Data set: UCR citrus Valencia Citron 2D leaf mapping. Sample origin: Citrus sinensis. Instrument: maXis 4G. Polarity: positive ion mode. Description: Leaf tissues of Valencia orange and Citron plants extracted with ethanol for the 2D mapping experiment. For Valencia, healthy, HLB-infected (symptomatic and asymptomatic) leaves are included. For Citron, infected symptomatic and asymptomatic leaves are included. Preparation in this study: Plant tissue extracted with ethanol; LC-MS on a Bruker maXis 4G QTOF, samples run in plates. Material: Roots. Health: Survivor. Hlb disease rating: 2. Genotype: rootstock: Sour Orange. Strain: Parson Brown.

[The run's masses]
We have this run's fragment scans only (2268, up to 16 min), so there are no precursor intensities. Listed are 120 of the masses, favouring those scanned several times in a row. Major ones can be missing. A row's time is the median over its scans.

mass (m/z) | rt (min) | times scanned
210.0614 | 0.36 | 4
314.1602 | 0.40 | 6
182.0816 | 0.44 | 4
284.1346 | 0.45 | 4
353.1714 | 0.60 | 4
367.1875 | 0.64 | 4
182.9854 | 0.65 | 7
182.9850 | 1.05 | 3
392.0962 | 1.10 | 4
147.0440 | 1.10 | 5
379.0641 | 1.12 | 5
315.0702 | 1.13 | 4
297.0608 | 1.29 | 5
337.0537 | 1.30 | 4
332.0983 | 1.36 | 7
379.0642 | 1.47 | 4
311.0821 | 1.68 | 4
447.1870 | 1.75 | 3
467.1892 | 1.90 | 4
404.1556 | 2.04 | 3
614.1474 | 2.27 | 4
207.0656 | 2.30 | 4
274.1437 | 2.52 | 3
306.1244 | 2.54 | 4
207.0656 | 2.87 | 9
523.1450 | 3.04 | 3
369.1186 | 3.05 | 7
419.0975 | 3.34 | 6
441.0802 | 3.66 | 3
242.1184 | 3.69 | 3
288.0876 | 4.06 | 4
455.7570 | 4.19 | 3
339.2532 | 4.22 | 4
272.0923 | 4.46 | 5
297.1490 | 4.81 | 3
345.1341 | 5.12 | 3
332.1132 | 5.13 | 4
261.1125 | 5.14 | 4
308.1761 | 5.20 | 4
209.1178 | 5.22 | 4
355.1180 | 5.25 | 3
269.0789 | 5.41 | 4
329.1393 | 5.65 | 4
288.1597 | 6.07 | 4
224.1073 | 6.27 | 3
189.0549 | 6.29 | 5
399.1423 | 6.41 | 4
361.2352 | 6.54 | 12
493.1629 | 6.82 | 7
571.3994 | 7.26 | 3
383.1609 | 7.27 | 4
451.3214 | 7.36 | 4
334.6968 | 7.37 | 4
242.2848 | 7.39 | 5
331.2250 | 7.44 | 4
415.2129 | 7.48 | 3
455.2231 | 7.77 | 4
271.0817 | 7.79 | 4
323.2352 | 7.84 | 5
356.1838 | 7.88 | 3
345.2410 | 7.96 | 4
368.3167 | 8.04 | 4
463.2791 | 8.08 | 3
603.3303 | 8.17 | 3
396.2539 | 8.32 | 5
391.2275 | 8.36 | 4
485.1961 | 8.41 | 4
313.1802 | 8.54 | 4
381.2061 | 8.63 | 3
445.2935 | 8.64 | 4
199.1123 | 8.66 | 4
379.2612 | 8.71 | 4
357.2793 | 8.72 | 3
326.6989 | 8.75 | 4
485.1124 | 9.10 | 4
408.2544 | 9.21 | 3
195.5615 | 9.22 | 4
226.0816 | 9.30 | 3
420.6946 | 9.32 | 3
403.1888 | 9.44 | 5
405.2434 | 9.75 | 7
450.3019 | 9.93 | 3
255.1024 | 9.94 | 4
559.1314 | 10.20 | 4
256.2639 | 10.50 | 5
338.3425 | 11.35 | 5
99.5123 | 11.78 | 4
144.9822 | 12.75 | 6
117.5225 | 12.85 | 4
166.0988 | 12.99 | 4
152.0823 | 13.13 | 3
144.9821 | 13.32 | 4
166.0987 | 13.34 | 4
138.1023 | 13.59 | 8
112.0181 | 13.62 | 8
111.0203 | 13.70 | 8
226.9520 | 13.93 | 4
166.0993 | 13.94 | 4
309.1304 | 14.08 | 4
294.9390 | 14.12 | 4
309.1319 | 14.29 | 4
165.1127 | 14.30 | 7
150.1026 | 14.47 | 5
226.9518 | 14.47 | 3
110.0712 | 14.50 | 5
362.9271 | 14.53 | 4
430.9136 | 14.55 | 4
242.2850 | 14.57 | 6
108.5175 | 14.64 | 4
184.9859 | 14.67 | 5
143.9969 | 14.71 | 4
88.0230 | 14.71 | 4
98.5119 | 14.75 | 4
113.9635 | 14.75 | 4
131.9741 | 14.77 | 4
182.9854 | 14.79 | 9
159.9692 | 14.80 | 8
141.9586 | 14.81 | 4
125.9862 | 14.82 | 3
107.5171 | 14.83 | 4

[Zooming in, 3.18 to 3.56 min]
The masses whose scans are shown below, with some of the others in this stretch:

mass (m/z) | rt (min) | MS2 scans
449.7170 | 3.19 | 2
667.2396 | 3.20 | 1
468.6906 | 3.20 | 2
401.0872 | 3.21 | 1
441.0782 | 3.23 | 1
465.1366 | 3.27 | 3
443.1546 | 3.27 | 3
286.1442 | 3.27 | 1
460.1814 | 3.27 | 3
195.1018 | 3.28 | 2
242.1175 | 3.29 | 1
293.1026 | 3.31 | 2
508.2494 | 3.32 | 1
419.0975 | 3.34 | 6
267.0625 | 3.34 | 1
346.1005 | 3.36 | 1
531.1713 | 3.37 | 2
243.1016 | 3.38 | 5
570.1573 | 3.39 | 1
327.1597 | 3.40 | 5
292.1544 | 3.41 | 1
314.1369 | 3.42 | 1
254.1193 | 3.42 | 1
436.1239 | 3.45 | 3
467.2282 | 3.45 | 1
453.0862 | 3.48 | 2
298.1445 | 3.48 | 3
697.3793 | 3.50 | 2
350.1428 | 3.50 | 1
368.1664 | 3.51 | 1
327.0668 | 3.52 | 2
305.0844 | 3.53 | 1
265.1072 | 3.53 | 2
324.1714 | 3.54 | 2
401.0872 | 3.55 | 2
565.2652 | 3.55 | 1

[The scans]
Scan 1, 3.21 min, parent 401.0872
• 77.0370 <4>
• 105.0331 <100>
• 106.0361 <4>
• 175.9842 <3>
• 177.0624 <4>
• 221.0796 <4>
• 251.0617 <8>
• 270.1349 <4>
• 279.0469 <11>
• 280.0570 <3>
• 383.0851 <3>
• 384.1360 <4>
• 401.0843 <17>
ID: The ion is C20H17O9+. Another ion of the same compound would help confirm this.
Peak formulas, by exact mass: 105.0331 C7H5O+; 401.0843 precursor

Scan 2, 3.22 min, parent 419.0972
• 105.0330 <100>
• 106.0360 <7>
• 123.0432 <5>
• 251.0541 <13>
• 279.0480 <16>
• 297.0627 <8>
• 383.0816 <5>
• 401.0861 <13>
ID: The ion is C20H19O10+. Class: Organooxygen compounds.
Peak formulas, by exact mass: 105.0330 C7H5O+; 123.0432 C7H7O2+; 251.0541 C12H11O6+; 401.0861 C20H17O9+

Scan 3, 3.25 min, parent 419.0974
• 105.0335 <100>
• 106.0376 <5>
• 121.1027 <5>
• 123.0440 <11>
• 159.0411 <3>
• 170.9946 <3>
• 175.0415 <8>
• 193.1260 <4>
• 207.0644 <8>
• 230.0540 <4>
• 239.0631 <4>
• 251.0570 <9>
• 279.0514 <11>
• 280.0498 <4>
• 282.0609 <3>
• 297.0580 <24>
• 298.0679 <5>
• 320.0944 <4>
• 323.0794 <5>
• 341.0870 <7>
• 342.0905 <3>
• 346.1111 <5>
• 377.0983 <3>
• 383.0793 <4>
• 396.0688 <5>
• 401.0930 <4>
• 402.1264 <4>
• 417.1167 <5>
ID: The ion is C20H19O10+. Class: Organooxygen compounds. A better scan would help confirm this.
Peak formulas, by exact mass: 105.0335 C7H5O+; 123.0440 C7H7O2+; 207.0644 C11H11O4+

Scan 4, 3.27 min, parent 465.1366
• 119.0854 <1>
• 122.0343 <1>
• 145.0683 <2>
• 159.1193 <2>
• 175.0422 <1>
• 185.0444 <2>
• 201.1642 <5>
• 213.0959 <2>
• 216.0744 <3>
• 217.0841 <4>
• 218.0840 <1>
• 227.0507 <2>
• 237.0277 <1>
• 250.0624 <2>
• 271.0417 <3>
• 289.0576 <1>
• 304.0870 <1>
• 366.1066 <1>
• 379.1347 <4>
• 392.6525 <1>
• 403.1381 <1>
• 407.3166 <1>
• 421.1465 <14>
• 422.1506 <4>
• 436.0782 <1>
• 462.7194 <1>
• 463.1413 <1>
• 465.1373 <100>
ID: Tentative composition C20H26NaO11+. A better scan would help confirm this.
Peak formulas, by exact mass: 119.0854 C9H11+; 185.0444 C8H9O5+; 201.1642 C15H21+; 213.0959 C7H17O7+; 217.0841 C11H14NaO3+; 250.0624 C16H10O3+•; 271.0417 C9H12NaO8+; 379.1347 C17H24NaO8+; 421.1465 C19H26NaO9+; 465.1373 precursor

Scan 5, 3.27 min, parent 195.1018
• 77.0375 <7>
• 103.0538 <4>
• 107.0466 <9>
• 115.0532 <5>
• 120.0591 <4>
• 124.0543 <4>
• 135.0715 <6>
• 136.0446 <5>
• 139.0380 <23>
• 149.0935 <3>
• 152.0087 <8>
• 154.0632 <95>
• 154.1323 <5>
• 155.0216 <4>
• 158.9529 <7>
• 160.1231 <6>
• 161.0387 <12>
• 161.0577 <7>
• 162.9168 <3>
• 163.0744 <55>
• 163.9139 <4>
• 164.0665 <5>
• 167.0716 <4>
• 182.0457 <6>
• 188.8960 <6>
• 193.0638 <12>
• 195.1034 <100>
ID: Neutral losses: CH4O to 163.0744, C4H8 to 139.0380. Formula: undetermined. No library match.

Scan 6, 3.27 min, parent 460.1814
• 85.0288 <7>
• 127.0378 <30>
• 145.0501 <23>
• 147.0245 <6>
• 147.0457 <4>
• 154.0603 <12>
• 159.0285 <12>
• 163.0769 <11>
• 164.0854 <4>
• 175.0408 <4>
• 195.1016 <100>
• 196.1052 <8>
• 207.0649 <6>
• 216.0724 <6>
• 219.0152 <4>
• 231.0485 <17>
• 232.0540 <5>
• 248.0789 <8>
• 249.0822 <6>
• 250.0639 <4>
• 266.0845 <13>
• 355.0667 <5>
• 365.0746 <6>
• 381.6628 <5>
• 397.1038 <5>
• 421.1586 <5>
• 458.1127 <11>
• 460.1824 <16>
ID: Tentative composition C20H30NO11+. Another ion of the same compound would help confirm this.
Peak formulas, by exact mass: 85.0288 C4H5O2+; 145.0501 C6H9O4+; 159.0285 C6H7O5+; 195.1016 C11H15O3+; 207.0649 C11H11O4+; 460.1824 precursor

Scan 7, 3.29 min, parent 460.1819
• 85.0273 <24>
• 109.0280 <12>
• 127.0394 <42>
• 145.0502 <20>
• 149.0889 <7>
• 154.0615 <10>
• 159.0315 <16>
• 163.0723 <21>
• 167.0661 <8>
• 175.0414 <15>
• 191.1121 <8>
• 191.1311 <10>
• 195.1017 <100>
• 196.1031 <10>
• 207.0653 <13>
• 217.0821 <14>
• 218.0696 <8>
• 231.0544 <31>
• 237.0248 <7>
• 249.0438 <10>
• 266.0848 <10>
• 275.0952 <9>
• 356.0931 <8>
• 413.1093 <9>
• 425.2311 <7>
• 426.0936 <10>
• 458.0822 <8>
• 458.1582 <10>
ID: Likely formula C20H26O11 ([M+NH4]+, ion C20H30NO11+).
Possible structures for C20H26O11 [M+NH4]+ (probability): C=CC1C(OC2OC(COC(C)=O)C(O)C(O)C2OC(C)=O)OC=C2C(=O)OCCC21 0.11; none of these 0.89
Peak formulas, by exact mass: 109.0280 C6H5O2+; 127.0394 C6H7O3+; 145.0502 C6H9O4+; 154.0615 C8H10O3+•; 159.0315 C9H5NO2+•; 191.1311 C12H17NO+•; 195.1017 C11H15O3+; 207.0653 C11H11O4+; 237.0248 C7H9O9+

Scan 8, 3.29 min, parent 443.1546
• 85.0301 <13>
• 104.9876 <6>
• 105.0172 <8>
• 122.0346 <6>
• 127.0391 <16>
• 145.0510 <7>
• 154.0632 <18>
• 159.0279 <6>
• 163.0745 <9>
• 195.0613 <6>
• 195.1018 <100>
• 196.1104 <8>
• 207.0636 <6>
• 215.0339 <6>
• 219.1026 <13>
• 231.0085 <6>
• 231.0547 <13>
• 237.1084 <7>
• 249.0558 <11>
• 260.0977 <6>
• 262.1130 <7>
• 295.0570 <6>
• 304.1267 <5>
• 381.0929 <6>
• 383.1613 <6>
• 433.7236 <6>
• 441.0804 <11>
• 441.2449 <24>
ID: Comes out with scan 7, and together they fit one molecule, C20H26O11, as [M+NH4]+ there and [M+H]+ here. So this ion is probably C20H27O11+.
Peak formulas, by exact mass: 127.0391 C6H7O3+; 154.0632 C8H10O3+•; 159.0279 C6H7O5+; 163.0745 C10H11O2+; 195.1018 C11H15O3+; 215.0339 C12H7O4+

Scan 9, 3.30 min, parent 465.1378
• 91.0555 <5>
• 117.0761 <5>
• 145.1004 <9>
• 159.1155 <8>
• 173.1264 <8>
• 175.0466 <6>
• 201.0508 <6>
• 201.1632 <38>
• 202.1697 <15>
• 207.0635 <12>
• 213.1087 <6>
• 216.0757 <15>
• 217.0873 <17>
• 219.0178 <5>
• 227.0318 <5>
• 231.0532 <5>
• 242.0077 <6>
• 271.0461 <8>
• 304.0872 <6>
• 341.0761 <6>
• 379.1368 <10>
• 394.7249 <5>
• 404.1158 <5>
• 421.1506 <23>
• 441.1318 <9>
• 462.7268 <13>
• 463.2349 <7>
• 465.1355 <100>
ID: Appears at about the same time as scan 7, and together they fit one molecule, C20H26O11, as [M+NH4]+ there and [M+Na]+ here. So this ion is probably C20H26NaO11+.

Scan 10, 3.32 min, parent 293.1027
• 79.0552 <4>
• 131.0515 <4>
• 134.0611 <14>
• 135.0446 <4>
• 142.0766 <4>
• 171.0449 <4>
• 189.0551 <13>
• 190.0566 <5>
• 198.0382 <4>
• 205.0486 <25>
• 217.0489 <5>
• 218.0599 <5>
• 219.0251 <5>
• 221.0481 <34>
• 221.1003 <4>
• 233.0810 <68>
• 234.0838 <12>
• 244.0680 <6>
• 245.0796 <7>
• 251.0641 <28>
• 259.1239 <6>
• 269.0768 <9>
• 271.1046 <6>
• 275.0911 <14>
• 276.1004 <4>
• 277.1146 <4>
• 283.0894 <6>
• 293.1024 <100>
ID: Likely formula C15H16O6 ([M+H]+, ion C15H17O6+). A better scan would help confirm this.
Peak formulas, by exact mass: 135.0446 C8H7O2+; 171.0449 C11H7O2+; 189.0551 C11H9O3+; 205.0486 C11H9O4+; 217.0489 C12H9O4+; 233.0810 C13H13O4+; 275.0911 C15H15O5+; 293.1024 precursor

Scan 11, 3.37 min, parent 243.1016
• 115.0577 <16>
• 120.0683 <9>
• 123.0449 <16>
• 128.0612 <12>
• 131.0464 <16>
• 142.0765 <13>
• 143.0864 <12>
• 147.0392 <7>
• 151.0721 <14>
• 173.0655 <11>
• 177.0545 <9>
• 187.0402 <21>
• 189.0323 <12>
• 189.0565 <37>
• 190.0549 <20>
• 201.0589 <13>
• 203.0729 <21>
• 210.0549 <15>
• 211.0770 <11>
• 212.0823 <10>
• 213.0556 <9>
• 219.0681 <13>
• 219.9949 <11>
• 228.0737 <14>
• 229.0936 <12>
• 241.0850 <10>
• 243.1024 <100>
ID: The ion is C15H15O3+.

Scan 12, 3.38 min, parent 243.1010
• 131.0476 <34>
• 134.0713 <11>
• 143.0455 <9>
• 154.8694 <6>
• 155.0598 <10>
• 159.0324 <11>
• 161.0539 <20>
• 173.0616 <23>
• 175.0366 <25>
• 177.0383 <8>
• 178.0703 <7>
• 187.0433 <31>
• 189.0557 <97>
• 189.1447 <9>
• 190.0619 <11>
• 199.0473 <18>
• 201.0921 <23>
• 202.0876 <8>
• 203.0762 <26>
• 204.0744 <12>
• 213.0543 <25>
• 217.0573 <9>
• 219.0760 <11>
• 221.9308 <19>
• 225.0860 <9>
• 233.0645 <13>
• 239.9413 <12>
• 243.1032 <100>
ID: By mass alone: 134.0713 C7H8N3+. Formula: undetermined. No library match.

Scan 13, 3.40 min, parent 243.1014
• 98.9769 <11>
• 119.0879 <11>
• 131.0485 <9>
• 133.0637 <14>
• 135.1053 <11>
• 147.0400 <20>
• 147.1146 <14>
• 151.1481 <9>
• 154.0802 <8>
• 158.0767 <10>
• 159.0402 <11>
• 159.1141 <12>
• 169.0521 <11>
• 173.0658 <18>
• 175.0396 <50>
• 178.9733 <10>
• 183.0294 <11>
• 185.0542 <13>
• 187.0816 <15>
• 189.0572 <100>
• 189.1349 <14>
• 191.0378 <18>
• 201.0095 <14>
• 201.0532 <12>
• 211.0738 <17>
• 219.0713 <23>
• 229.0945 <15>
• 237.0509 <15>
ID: Neutral losses: CH4O to 211.0738, C3H6 to 201.0532. Formula: undetermined. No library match.

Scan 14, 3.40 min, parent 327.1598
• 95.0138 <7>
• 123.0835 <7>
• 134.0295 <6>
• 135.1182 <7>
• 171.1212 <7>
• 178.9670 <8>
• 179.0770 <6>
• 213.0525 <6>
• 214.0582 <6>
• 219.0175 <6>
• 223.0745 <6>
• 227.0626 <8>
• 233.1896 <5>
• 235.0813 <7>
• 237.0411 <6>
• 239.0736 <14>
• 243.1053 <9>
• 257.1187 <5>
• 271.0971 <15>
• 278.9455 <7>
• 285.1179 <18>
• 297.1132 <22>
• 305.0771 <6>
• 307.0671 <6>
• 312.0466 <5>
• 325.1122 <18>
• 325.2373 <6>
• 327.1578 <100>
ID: The ion is C20H23O4+.

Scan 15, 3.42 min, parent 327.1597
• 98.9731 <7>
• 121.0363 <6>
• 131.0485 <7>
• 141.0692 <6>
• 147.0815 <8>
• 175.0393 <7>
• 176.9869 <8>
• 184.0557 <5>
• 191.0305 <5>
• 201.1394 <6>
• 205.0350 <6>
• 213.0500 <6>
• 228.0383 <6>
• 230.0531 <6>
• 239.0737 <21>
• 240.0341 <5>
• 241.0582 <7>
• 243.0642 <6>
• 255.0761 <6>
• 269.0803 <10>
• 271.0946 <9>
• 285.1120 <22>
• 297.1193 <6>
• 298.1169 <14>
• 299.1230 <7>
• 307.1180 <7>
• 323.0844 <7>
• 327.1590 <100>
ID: Likely formula C20H22O4 ([M+H]+, ion C20H23O4+).

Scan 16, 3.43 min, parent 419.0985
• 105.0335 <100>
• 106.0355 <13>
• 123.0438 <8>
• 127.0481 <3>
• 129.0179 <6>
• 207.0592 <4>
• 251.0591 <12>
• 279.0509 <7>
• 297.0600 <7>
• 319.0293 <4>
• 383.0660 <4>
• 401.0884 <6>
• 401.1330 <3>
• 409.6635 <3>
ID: Tentative composition C20H19O10+.
Peak formulas, by exact mass: 105.0335 C7H5O+; 123.0438 C7H7O2+; 129.0179 C5H5O4+; 279.0509 C13H11O7+; 297.0600 C13H13O8+

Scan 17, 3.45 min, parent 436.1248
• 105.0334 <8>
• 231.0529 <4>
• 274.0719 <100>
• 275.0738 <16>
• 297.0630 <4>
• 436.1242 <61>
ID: Likely formula C20H21NO10 ([M+H]+, ion C20H22NO10+).
Peak formulas, by exact mass: 105.0334 C7H5O+; 274.0719 C14H12NO5+; 436.1242 precursor

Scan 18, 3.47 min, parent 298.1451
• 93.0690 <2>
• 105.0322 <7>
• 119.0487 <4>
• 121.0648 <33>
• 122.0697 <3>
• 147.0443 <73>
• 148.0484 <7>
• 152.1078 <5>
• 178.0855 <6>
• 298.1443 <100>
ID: The ion is C18H20NO3+.
Peak formulas, by exact mass: 119.0487 C8H7O+; 121.0648 C8H9O+; 147.0443 C9H7O2+; 152.1078 C9H14NO+; 178.0855 C10H12NO2+; 298.1443 precursor

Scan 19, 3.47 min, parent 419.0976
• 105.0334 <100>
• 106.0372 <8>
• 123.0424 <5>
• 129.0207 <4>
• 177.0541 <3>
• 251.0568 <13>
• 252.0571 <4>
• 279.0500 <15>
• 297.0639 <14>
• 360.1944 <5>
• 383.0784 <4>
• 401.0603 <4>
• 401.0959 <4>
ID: Tentative composition C20H19O10+.
Peak formulas, by exact mass: 105.0334 C7H5O+; 279.0500 C13H11O7+

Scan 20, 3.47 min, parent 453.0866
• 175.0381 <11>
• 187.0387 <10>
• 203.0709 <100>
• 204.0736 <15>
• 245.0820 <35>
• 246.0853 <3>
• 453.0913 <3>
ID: Ranked ion formulas (unconfirmed): C21H17N4O6S+, score 0.17. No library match.

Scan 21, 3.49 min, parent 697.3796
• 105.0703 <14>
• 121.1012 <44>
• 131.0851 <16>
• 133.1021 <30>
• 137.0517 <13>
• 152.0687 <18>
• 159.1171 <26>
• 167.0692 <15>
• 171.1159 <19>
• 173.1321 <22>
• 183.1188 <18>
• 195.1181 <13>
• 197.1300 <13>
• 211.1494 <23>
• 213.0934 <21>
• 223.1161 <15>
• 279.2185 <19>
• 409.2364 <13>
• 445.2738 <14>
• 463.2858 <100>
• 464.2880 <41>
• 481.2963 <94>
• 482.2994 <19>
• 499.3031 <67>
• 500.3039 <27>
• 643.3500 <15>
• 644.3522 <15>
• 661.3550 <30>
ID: Tentative composition C36H57O13+. A better scan would help confirm this.

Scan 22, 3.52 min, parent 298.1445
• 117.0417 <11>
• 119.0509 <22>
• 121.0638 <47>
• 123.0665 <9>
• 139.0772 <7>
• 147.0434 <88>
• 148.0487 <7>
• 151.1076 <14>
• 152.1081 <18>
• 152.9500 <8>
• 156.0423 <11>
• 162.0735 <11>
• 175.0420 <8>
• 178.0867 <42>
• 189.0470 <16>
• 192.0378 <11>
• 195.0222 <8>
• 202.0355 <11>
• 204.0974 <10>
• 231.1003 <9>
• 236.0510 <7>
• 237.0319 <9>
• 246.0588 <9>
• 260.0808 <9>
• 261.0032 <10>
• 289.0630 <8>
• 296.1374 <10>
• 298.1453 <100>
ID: The ion is C18H20NO3+.

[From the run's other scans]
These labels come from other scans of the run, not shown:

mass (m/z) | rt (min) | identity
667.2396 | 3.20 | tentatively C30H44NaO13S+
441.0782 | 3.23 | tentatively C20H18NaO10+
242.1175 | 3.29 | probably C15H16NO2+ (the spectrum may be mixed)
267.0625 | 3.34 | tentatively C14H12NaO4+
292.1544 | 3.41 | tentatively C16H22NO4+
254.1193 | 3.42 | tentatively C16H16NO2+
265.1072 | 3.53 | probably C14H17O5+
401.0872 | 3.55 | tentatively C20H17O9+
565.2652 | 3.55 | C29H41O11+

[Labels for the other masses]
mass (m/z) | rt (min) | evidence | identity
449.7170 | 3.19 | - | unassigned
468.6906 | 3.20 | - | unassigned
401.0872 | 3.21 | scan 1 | probably C20H17O9+
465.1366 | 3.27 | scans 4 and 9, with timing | probably [M+Na]+ of the molecule that gives 460.1814 (C20H26O11)
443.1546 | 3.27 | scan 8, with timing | probably [M+H]+ of the molecule that gives 460.1814 (C20H26O11)
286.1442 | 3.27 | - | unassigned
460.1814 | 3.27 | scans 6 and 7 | probably C20H26O11 [M+NH4]+
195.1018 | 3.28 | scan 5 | unassigned
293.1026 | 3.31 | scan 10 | probably C15H16O6 [M+H]+
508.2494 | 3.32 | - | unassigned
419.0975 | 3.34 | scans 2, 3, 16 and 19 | C20H19O10+
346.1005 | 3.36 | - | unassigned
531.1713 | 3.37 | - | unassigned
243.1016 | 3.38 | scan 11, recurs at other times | probably C15H15O3+ (perhaps background, or a peak's tail)
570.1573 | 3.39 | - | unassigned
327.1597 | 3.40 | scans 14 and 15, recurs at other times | probably C20H22O4 [M+H]+ (perhaps background, or a peak's tail)
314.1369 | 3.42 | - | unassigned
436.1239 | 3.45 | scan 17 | probably C20H21NO10 [M+H]+
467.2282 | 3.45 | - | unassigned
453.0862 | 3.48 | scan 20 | unassigned
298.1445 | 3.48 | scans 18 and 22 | C18H20NO3+
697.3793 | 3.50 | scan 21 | tentatively C36H57O13+
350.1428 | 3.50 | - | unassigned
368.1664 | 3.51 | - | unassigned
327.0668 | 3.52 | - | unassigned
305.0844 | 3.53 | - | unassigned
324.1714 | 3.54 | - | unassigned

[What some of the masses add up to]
- At 3.27 min, 3 masses probably come from one molecule, C20H26O11: 460.1814 [M+NH4]+, 443.1546 [M+H]+ and 465.1366 [M+Na]+.